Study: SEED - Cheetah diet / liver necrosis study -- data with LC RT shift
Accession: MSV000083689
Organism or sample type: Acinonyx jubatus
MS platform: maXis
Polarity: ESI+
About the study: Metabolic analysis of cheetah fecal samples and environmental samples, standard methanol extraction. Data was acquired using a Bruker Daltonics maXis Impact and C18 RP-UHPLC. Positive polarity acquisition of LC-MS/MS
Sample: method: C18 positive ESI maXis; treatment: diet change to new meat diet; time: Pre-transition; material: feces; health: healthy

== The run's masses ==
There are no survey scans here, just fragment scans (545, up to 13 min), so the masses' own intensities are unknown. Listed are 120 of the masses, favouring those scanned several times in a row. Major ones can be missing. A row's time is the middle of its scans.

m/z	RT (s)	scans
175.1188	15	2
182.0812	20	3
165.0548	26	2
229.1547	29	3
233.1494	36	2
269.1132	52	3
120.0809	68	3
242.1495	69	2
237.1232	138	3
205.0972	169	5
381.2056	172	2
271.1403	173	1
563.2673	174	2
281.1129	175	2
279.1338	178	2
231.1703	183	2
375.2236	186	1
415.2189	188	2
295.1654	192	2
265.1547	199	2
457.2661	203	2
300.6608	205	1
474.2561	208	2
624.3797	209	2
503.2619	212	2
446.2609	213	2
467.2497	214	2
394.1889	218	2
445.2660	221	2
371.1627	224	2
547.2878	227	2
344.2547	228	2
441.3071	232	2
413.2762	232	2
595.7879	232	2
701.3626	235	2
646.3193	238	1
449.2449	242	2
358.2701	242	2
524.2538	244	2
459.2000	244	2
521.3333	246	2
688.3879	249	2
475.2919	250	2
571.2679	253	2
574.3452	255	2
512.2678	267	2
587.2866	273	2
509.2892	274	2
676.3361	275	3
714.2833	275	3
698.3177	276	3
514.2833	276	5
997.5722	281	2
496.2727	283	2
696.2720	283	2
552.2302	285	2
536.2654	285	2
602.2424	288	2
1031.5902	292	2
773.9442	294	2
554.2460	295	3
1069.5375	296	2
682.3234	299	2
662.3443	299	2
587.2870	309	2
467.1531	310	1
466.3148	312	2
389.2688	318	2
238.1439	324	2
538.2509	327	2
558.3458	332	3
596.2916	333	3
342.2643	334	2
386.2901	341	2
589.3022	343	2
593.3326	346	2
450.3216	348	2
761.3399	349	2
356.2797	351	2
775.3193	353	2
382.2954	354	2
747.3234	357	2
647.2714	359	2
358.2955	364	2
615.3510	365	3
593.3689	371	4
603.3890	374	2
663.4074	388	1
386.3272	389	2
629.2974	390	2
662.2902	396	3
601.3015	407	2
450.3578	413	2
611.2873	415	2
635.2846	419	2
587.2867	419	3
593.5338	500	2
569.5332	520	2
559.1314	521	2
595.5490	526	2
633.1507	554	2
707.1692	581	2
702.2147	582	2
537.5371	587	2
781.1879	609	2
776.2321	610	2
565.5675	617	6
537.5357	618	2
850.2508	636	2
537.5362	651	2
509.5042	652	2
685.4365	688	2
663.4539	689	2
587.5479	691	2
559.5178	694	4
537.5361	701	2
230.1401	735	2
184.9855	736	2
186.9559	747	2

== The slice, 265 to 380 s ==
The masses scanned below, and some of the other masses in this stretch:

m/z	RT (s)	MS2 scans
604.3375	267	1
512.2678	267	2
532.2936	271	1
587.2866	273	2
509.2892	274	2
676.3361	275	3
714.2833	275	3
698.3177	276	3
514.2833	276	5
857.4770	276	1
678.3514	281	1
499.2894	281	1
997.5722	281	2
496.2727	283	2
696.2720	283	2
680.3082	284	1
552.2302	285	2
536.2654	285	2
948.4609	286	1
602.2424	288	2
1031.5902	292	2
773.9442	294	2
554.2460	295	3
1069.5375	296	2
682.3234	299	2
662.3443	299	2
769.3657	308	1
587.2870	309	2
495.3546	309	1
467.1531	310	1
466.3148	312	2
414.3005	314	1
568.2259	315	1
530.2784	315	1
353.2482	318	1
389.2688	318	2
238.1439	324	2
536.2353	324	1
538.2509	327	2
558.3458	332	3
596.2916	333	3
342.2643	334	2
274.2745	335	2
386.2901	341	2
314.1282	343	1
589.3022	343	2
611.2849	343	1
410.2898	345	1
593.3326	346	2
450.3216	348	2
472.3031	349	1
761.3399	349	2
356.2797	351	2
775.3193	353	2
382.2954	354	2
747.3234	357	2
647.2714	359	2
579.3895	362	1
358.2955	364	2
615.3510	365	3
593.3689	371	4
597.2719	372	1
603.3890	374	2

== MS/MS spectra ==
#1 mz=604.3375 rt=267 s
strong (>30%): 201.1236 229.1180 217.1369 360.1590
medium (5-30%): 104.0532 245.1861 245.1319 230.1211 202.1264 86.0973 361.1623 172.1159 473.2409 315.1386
C27H50N5O8S+; most likely C27H49N5O8S as [M+H]+. No structure assigned. Confidence 0.98.
Peak assignments: 86.0973 C5H12N+; 104.0532 C4H10NS+; 172.1159 C9H18NS+; 201.1236 C9H17N2O3+; 217.1369 C10H21N2OS+; 229.1180 C10H17N2O4+; 245.1861 C12H25N2O3+; 360.1590 C15H26N3O5S+

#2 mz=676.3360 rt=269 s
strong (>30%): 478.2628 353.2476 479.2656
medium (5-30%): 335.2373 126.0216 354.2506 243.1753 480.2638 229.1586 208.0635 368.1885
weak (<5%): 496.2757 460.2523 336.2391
C32H54NO12S+; most likely C32H53NO12S as [M+H]+. No structure assigned. Confidence 0.91. Likely class: Steroids and steroid derivatives.
Peak assignments: 126.0216 C2H8NO3S+; 208.0635 C7H14NO4S+; 229.1586 C16H21O+; 243.1753 C17H23O+; 335.2373 C24H31O+; 353.2476 C24H33O2+; 368.1885 C19H30NO4S+; 478.2628 C26H40NO5S+ (loss of C6H14O7); 480.2638 C22H42NO8S+ (loss of C10H12O4); 496.2757 C22H42NO11+ (loss of C10H12OS)
Chance of each structure for C32H53NO12S [M+H]+: 0.07 CC(CCC(=O)NCCS(=O)(=O)O)C1CCC2C3C(O)CC4CC(=O)CCC4(C)C3CC(OC3OC(CO)C(O)C(O)C3O)C12C (in silico); 0.03 CC(CCC(=O)NCCS(=O)(=O)O)C1CCC2C3C(OC4OC(CO)C(O)C(O)C4O)CC4CC(=O)CCC4(C)C3CC(O)C12C (in silico); 0.90 something else

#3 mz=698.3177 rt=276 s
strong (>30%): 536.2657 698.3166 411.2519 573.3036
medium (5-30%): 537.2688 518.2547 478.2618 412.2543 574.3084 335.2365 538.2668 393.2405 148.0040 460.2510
Elutes with scan 2, and the two masses fit one molecule, C32H53NO12S, as [M+H]+ there and [M+Na]+ here. That would make the ion C32H53NNaO12S+.
Peak assignments: 335.2365 C24H31O+; 393.2405 C24H34NaO3+; 411.2519 C24H36NaO4+; 518.2547 C26H41NNaO6S+ (loss of C6H12O6); 536.2657 C26H43NNaO7S+ (loss of C6H10O5); 573.3036 C30H46NaO9+ (loss of C2H7NO3S); 698.3166 precursor

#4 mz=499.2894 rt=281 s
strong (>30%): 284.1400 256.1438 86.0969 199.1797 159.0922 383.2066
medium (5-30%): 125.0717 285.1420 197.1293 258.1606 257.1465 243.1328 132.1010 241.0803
Small ions: 159.0922 C10H11N2+, 86.0969 C5H12N+. Often a marker: 159.0922 (tryptophan immonium), 86.0969 (leucine or isoleucine immonium); isomers are possible. No confident formula. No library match.

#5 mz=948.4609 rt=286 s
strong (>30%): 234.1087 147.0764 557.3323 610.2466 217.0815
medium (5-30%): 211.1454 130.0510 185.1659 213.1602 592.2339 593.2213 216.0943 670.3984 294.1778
Small ions: 147.0764 C5H11N2O3+. No confident formula. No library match.

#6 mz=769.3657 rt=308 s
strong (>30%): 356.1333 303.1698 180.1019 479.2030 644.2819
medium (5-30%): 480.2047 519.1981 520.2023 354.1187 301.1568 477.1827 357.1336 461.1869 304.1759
C39H53N4O12+; most likely C39H52N4O12 as [M+H]+. No structure assigned. Confidence 0.74.
Peak assignments: 180.1019 C10H14NO2+; 301.1568 C20H19N3+•; 303.1698 C17H23N2O3+; 354.1187 C16H20NO8+; 357.1336 C20H21O6+; 461.1869 C18H29N4O10+; 477.1827 C18H29N4O11+; 479.2030 C23H31N2O9+; 519.1981 C25H31N2O10+; 520.2023 C20H32N4O12+•; 644.2819 C32H42N3O11+ (loss of C7H11NO)

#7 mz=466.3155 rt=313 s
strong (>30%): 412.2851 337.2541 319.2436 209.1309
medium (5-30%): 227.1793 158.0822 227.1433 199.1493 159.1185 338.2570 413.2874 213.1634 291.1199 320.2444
Likely glycocholic acid, CC(CCC(=O)NCC(=O)O)C1CCC2C3C(O)CC4CC(O)CCC4(C)C3CC(O)C12C (C26H43NO6, [M+H]+). Confidence 0.87.
Peak assignments: 158.0822 C7H12NO3+; 199.1493 C15H19+; 213.1634 C16H21+; 227.1433 C16H19O+; 227.1793 C17H23+; 337.2541 C24H33O+; 412.2851 C26H38NO3+ (loss of 3 H2O)
Chance of each structure for C26H43NO6 [M+H]+: 0.87 glycocholic acid, CC(CCC(=O)NCC(=O)O)C1CCC2C3C(O)CC4CC(O)CCC4(C)C3CC(O)C12C; 0.13 something else

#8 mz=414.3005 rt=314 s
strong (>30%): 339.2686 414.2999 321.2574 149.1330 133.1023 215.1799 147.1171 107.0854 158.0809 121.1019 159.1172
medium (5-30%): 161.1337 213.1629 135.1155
The ion is C26H40NO3+. Confidence 1.00. Likely class: Steroids and steroid derivatives.
Peak assignments: 107.0854 C8H11+; 121.1019 C9H13+; 133.1023 C10H13+; 147.1171 C11H15+; 149.1330 C11H17+; 158.0809 C7H12NO3+; 159.1172 C12H15+; 215.1799 C16H23+ (loss of C10H17NO3); 321.2574 C24H33+ (loss of C2H7NO3); 339.2686 C24H35O+ (loss of C2H5NO2); 414.2999 precursor

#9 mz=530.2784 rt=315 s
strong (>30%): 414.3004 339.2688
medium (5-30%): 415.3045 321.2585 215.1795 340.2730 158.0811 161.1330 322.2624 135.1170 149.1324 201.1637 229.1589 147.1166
The ion is C26H44NO8S+.

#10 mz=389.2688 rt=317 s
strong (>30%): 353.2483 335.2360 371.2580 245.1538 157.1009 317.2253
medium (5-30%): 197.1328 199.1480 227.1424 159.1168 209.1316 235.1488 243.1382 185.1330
C24H37O4+; most likely C24H40O6 as [M+H-2H2O]+. No structure assigned. Confidence 0.80.
Peak assignments: 157.1009 C12H13+; 159.1168 C12H15+; 185.1330 C14H17+; 197.1328 C15H17+ (loss of C9H20O4); 199.1480 C15H19+ (loss of C9H18O4); 227.1424 C16H19O+ (loss of C8H18O3); 243.1382 C16H19O2+ (loss of C8H18O2); 245.1538 C16H21O2+ (loss of C8H16O2); 353.2483 C24H33O2+ (loss of 2 H2O); 371.2580 C24H35O3+ (loss of H2O)
Chance of each structure: 0.11 3beta,7alpha,12alpha-Trihydroxychol-5-en-24-oic Acid, CC(CCC(=O)O)C1CCC2C3C(O)C=C4CC(O)CCC4(C)C3CC(O)C12C as [M+H-H2O]+; 0.05 CC(CCC(=O)O)C1CCC2C3C(O)C(O)C4CC(O)CCC4(C)C3CC(O)C12C as [M+H-2H2O]+; 0.04 CC(CCC(=O)O)C1CCC2C3C(=O)C(O)C4CC(O)CCC4(C)C3CCC12C as [M+H-H2O]+; 0.80 something else

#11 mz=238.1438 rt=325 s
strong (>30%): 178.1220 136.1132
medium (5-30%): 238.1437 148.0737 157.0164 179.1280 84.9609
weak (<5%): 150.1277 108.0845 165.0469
C13H20NO3+; most likely C13H19NO3 as [M+H]+. No structure assigned. This scan alone may not settle the call. Confidence 0.82.
Peak assignments: 150.1277 C10H16N+ (loss of C3H4O3); 178.1220 C11H16NO+ (loss of C2H4O2); 238.1437 precursor

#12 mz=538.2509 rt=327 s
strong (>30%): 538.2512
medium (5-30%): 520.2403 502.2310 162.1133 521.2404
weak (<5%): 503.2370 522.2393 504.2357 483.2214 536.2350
Best ion formula, uncertain: C30H34F2N3O4+. This scan alone may not settle the call. Confidence 0.70.
Peak assignments: 162.1133 C7H16NO3+; 502.2310 C30H30F2N3O2+ (loss of 2 H2O); 520.2403 C30H32F2N3O3+ (loss of H2O); 538.2512 precursor
Chance of each structure for C30H33F2N3O4 [M+H]+: 0.14 CC(C)(O)c1ccc(CN2CCC(c3ccc4ncc(C5CCC(=O)NC5=O)cc4c3F)C(C)(O)C2)cc1F; 0.04 Cc1cccc(C(F)F)c1Oc1ccc(C(C)(C)O)cc1-c1cn(C)c(=O)c2[nH]c(C(=O)NC(C)(C)C)cc12; 0.82 something else

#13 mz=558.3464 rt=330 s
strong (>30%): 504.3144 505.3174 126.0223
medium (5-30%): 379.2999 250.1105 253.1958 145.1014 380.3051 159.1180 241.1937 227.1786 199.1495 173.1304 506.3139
C29H52NO7S+; most likely C29H51NO7S as [M+H]+. No structure assigned. Confidence 0.90. Likely class: Steroids and steroid derivatives.
Peak assignments: 126.0223 C2H8NO3S+; 145.1014 C11H13+; 250.1105 C10H20NO4S+; 253.1958 C19H25+; 379.2999 C27H39O+; 504.3144 C29H46NO4S+ (loss of 3 H2O); 506.3139 C25H48NO7S+ (loss of C4H4)
Chance of each structure for C29H51NO7S [M+H]+: 0.44 CC(CCCC(C)C1CCC2C3C(O)CC4CC(O)CCC4(C)C3CC(O)C12C)C(=O)NCCS(=O)(=O)O; 0.56 something else

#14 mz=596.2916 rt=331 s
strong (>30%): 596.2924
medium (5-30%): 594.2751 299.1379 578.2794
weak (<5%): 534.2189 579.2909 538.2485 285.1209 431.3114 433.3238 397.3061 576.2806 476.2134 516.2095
Candidate ion formulas, none certain: C25H53NNaO7P2S+, score 0.13. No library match.

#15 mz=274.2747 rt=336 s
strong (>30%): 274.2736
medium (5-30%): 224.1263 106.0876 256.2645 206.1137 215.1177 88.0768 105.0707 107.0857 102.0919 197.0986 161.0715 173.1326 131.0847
Best ion formula, uncertain: C16H36NO2+.

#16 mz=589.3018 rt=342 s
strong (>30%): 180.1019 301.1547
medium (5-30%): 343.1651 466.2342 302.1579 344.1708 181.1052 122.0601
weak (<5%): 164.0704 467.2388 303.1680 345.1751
C33H41N4O6+; most likely C33H40N4O6 as [M+H]+. No structure assigned. Confidence 0.98. Likely class: Tetrapyrroles and derivatives.
Peak assignments: 122.0601 C7H8NO+; 164.0704 C9H10NO2+; 180.1019 C10H14NO2+; 301.1547 C17H21N2O3+; 343.1651 C19H23N2O4+; 466.2342 C26H32N3O5+ (loss of C7H9NO)
Chance of each structure for C33H40N4O6 [M+H]+: 0.40 C=CC1=C(C)C(Cc2[nH]c(Cc3[nH]c(CC4NC(=O)C(C)=C4C=C)c(C)c3CCC(=O)O)c(CCC(=O)O)c2C)NC1=O; 0.03 C=CC1=C(C)C(Cc2[nH]c(Cc3[nH]c(CC4NC(=O)C(C=C)=C4C)c(C)c3CCC(=O)O)c(CCC(=O)O)c2C)NC1=O (in silico); 0.57 something else

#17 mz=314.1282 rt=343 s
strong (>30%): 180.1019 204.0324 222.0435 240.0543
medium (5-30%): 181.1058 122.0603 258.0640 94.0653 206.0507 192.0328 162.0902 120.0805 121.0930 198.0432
Small ions: 122.0603 C7H8NO+, 120.0805 C8H10N+, 94.0653 C6H8N+. No confident formula. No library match.

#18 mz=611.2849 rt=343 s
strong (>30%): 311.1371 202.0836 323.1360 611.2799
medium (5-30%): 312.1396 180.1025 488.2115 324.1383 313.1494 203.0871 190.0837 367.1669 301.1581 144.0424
Appears at about the same time as scan 16, and the two masses fit one molecule, C33H40N4O6, as [M+H]+ there and [M+Na]+ here. That would make the ion C33H40N4NaO6+.
Peak assignments: 144.0424 C7H7NNaO+; 180.1025 C10H14NO2+; 190.0837 C9H13NNaO2+; 202.0836 C10H13NNaO2+; 301.1581 C22H21O+; 311.1371 C16H20N2NaO3+; 313.1494 C11H22N4NaO5+; 488.2115 C32H28N2O3+•; 611.2799 precursor
Chance of each structure for C33H40N4O6 [M+Na]+: 0.48 C=CC1=C(C)C(Cc2[nH]c(Cc3[nH]c(CC4NC(=O)C(C)=C4C=C)c(C)c3CCC(=O)O)c(CCC(=O)O)c2C)NC1=O; 0.07 C=CC1=C(C)C(Cc2[nH]c(Cc3[nH]c(CC4NC(=O)C(C=C)=C4C)c(C)c3CCC(=O)O)c(CCC(=O)O)c2C)NC1=O (in silico); 0.45 something else

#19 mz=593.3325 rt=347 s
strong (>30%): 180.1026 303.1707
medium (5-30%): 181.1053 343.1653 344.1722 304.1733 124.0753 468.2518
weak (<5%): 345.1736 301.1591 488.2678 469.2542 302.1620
[M+H]+ of C33H44N4O6; best candidate, uncertain: Urobilinogen, CCC1=C(C)C(Cc2[nH]c(Cc3[nH]c(CC4NC(=O)C(C)=C4CC)c(C)c3CCC(=O)O)c(CCC(=O)O)c2C)NC1=O. Confidence 0.64.
Peak assignments: 124.0753 C7H10NO+; 180.1026 C10H14NO2+; 301.1591 C22H21O+; 303.1707 C17H23N2O3+; 343.1653 C19H23N2O4+; 344.1722 C19H24N2O4+•
Chance of each structure for C33H44N4O6 [M+H]+: 0.64 Urobilinogen, CCC1=C(C)C(Cc2[nH]c(Cc3[nH]c(CC4NC(=O)C(C)=C4CC)c(C)c3CCC(=O)O)c(CCC(=O)O)c2C)NC1=O; 0.06 CCC1=C(C)C(Cc2[nH]c(Cc3[nH]c(CC4NC(=O)C(CC)=C4C)c(C)c3CCC(=O)O)c(CCC(=O)O)c2C)NC1=O; 0.30 something else

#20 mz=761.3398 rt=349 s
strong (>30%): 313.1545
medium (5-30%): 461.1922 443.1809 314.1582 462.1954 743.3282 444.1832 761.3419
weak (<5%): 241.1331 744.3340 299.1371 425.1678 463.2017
C40H49N4O11+; most likely C40H48N4O11 as [M+H]+. No structure assigned. Confidence 0.76.
Peak assignments: 241.1331 C15H17N2O+; 313.1545 C18H21N2O3+; 443.1809 C23H27N2O7+; 461.1922 C23H29N2O8+; 743.3282 C40H47N4O10+ (loss of H2O); 761.3419 precursor

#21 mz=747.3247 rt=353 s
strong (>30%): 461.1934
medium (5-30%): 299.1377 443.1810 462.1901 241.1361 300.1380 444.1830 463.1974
[M+H]+ of C39H46N4O11; a weak lead is C=CC1=C(C)C(=Cc2[nH]c(Cc3[nH]c(C=C4NC(=O)C(C)=C4C=C)c(C)c3CCC(=O)OCC3OC(O)C(O)C(O)C3O)c(CCC(=O)O)c2C)NC1=O or something close to it. Confidence 0.52.
Peak assignments: 299.1377 C14H21NO6+•; 300.1380 C21H18NO+; 443.1810 C23H27N2O7+; 461.1934 C23H29N2O8+
Chance of each structure for C39H46N4O11 [M+H]+: 0.08 C=CC1=C(C)C(=Cc2[nH]c(Cc3[nH]c(C=C4NC(=O)C(C)=C4C=C)c(C)c3CCC(=O)OCC3OC(O)C(O)C(O)C3O)c(CCC(=O)O)c2C)NC1=O; 0.08 C=CC1=C(C)C(=Cc2[nH]c(Cc3[nH]c(C=C4NC(=O)C(C)=C4C=C)c(C)c3CCC(=O)O)c(CCC(=O)OC3OC(CO)C(O)C(O)C3O)c2C)NC1=O; 0.03 C=CC1=C(C)C(=Cc2[nH]c(Cc3[nH]c(C=C4NC(=O)C(C)=C4C=C)c(C)c3CCC(=O)O)c(CCC(=O)OC3C(O)OC(CO)C(O)C3O)c2C)NC1=O (in silico); 0.81 something else

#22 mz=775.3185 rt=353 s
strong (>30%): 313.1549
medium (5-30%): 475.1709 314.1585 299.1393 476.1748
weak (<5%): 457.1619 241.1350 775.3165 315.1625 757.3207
C40H47N4O12+; most likely C40H46N4O12 as [M+H]+. No structure assigned. Confidence 0.96.
Peak assignments: 299.1393 C17H19N2O3+; 313.1549 C18H21N2O3+; 457.1619 C23H25N2O8+; 475.1709 C23H27N2O9+; 775.3165 precursor

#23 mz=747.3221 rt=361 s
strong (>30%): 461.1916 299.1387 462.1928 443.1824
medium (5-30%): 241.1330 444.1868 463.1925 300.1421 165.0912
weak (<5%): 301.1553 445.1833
[M+H]+ of C39H46N4O11; a weak lead is C=CC1=C(C)C(=Cc2[nH]c(Cc3[nH]c(C=C4NC(=O)C(C)=C4C=C)c(C)c3CCC(=O)OCC3OC(O)C(O)C(O)C3O)c(CCC(=O)O)c2C)NC1=O or something close to it. Confidence 0.52.
Peak assignments: 165.0912 C10H13O2+; 241.1330 C15H17N2O+; 299.1387 C17H19N2O3+; 301.1553 C17H21N2O3+; 443.1824 C23H27N2O7+; 445.1833 C19H29N2O10+; 461.1916 C23H29N2O8+
Chance of each structure for C39H46N4O11 [M+H]+: 0.08 C=CC1=C(C)C(=Cc2[nH]c(Cc3[nH]c(C=C4NC(=O)C(C)=C4C=C)c(C)c3CCC(=O)OCC3OC(O)C(O)C(O)C3O)c(CCC(=O)O)c2C)NC1=O; 0.08 C=CC1=C(C)C(=Cc2[nH]c(Cc3[nH]c(C=C4NC(=O)C(C)=C4C=C)c(C)c3CCC(=O)O)c(CCC(=O)OC3OC(CO)C(O)C(O)C3O)c2C)NC1=O; 0.03 C=CC1=C(C)C(=Cc2[nH]c(Cc3[nH]c(C=C4NC(=O)C(C)=C4C=C)c(C)c3CCC(=O)O)c(CCC(=O)OC3C(O)OC(CO)C(O)C3O)c2C)NC1=O (in silico); 0.81 something else

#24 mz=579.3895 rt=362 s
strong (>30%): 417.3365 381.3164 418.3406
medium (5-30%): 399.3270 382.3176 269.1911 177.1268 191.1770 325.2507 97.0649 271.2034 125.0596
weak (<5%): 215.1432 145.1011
C33H55O8+; most likely C33H54O8 as [M+H]+. No structure assigned. Confidence 0.96.
Peak assignments: 97.0649 C6H9O+; 125.0596 C7H9O2+; 145.1011 C11H13+; 177.1268 C12H17O+; 215.1432 C15H19O+; 269.1911 C19H25O+; 381.3164 C27H41O+ (loss of C6H14O7); 399.3270 C27H43O2+ (loss of C6H12O6); 417.3365 C27H45O3+ (loss of C6H10O5)

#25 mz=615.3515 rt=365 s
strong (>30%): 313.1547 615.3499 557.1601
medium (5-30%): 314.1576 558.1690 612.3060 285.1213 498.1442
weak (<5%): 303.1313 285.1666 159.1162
Best ion formula, uncertain: C33H52NaO9+. This scan alone may not settle the call.

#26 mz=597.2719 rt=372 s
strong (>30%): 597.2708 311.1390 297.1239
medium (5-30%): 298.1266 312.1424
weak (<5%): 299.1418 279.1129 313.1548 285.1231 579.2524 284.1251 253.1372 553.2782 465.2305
C34H37N4O6+; most likely C34H36N4O6 as [M+H]+. No structure assigned. Confidence 0.89.
Peak assignments: 279.1129 C17H15N2O2+; 284.1251 C12H18N3O5+; 285.1231 C16H17N2O3+; 297.1239 C17H17N2O3+; 311.1390 C18H19N2O3+; 313.1548 C18H21N2O3+; 597.2708 precursor
Chance of each structure for C34H36N4O6 [M+H]+: 0.05 C=CC1=C(C)C(C=c2[nH]c(=Cc3[nH]c(C=C4NC(=O)C(C)=C4C=C)c(C)c3CCC(=O)O)c(CCC(=O)OC)c2C)=NC1=O (in silico); 0.05 C=CC1=C(C)C(C=c2[nH]c(=Cc3[nH]c(C=C4NC(=O)C(C)=C4C=C)c(C)c3CCC(=O)OC)c(CCC(=O)O)c2C)=NC1=O (in silico); 0.90 something else

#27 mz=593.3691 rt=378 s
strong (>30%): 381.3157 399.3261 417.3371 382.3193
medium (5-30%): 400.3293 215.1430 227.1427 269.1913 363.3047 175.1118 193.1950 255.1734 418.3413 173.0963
C33H53O9+; most likely C33H52O9 as [M+H]+. No structure assigned. Confidence 0.75.
Peak assignments: 173.0963 C12H13O+; 175.1118 C12H15O+; 193.1950 C14H25+; 215.1430 C15H19O+; 227.1427 C16H19O+; 363.3047 C27H39+; 381.3157 C27H41O+; 399.3261 C27H43O2+ (loss of C6H10O7); 417.3371 C27H45O3+ (loss of C6H8O6)

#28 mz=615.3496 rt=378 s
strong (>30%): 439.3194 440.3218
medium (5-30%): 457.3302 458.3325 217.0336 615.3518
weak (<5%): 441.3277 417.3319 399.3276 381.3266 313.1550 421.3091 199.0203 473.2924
C33H52NaO9+; most likely C33H52O9 as [M+Na]+. No structure assigned. Confidence 0.84. Likely class: Steroids and steroid derivatives.
Peak assignments: 217.0336 C8H9O7+; 439.3194 C27H44NaO3+ (loss of C6H8O6); 615.3518 precursor
Chance of each structure for C33H52O9 [M+Na]+: 0.18 C=C1CCC(O)CC1=CC=C1CCCC2(C)C1CCC2C(C)CCC(OC1OC(C(=O)O)C(O)C(O)C1O)C(C)(C)O; 0.82 something else

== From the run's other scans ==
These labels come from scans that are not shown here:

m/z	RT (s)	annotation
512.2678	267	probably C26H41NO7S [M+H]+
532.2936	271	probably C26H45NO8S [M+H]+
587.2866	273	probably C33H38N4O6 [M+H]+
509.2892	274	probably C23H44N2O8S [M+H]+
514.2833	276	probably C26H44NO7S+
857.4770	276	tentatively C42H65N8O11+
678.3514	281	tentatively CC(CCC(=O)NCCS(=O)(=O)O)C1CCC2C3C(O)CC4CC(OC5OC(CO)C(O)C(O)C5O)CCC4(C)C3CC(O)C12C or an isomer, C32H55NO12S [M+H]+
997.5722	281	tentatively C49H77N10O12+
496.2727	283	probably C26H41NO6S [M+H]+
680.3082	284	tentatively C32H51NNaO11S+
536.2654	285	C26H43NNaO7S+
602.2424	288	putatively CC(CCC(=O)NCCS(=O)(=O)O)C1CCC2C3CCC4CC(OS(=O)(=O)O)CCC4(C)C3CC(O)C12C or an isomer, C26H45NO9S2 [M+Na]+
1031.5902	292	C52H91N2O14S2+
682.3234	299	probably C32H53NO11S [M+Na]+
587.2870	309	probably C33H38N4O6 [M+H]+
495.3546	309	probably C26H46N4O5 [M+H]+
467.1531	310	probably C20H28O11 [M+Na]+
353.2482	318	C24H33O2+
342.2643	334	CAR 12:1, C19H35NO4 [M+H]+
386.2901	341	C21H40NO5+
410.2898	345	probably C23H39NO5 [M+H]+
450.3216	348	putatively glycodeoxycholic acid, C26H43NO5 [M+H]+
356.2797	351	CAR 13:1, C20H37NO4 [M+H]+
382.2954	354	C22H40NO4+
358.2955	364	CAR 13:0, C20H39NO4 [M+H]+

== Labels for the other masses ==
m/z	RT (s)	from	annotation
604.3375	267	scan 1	probably C27H49N5O8S [M+H]+
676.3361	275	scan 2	probably C32H53NO12S [M+H]+
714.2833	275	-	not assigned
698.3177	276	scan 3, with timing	probably [M+Na]+ of the molecule that gives 676.3361 (C32H53NO12S)
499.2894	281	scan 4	not assigned
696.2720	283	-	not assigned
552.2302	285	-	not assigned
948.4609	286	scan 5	not assigned
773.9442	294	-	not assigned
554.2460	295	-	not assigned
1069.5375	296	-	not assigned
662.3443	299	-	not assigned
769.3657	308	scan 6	probably C39H52N4O12 [M+H]+
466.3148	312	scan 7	likely glycocholic acid, C26H43NO6 [M+H]+
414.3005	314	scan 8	C26H40NO3+
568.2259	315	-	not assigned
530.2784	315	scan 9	probably C26H44NO8S+
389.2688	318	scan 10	probably C24H40O6 [M+H-2H2O]+
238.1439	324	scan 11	probably C13H19NO3 [M+H]+
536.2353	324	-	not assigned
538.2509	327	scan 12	tentatively C30H34F2N3O4+
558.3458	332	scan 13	probably C29H51NO7S [M+H]+
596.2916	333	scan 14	not assigned
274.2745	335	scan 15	tentatively C16H36NO2+
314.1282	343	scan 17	not assigned
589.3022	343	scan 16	probably C33H40N4O6 [M+H]+
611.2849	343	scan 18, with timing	probably [M+Na]+ of the molecule that gives 589.3022 (C33H40N4O6)
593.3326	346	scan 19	tentatively Urobilinogen, C33H44N4O6 [M+H]+
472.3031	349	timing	probably [M+Na]+ of the molecule that gives 450.3216 (putatively glycodeoxycholic acid)
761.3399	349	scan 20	probably C40H48N4O11 [M+H]+
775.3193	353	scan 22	probably C40H46N4O12 [M+H]+
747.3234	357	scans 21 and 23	tentatively C=CC1=C(C)C(=Cc2[nH]c(Cc3[nH]c(C=C4NC(=O)C(C)=C4C=C)c(C)c3CCC(=O)OCC3OC(O)C(O)C(O)C3O)c(CCC(=O)O)c2C)NC1=O or an isomer, C39H46N4O11 [M+H]+
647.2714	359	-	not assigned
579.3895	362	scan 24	probably C33H54O8 [M+H]+
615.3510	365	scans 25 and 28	probably C33H52O9 [M+Na]+
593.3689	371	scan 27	probably C33H52O9 [M+H]+
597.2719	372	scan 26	probably C34H36N4O6 [M+H]+
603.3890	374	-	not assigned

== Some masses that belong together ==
- At 275 s, 2 masses probably come from one molecule, C32H53NO12S: 676.3361 [M+H]+ and 698.3177 [M+Na]+.
- At 343 s, 2 masses probably come from one molecule, C33H40N4O6: 589.3022 [M+H]+ and 611.2849 [M+Na]+.
- At 348 s, 2 masses probably come from one molecule, putatively glycodeoxycholic acid (C26H43NO5): 450.3216 [M+H]+ and 472.3031 [M+Na]+.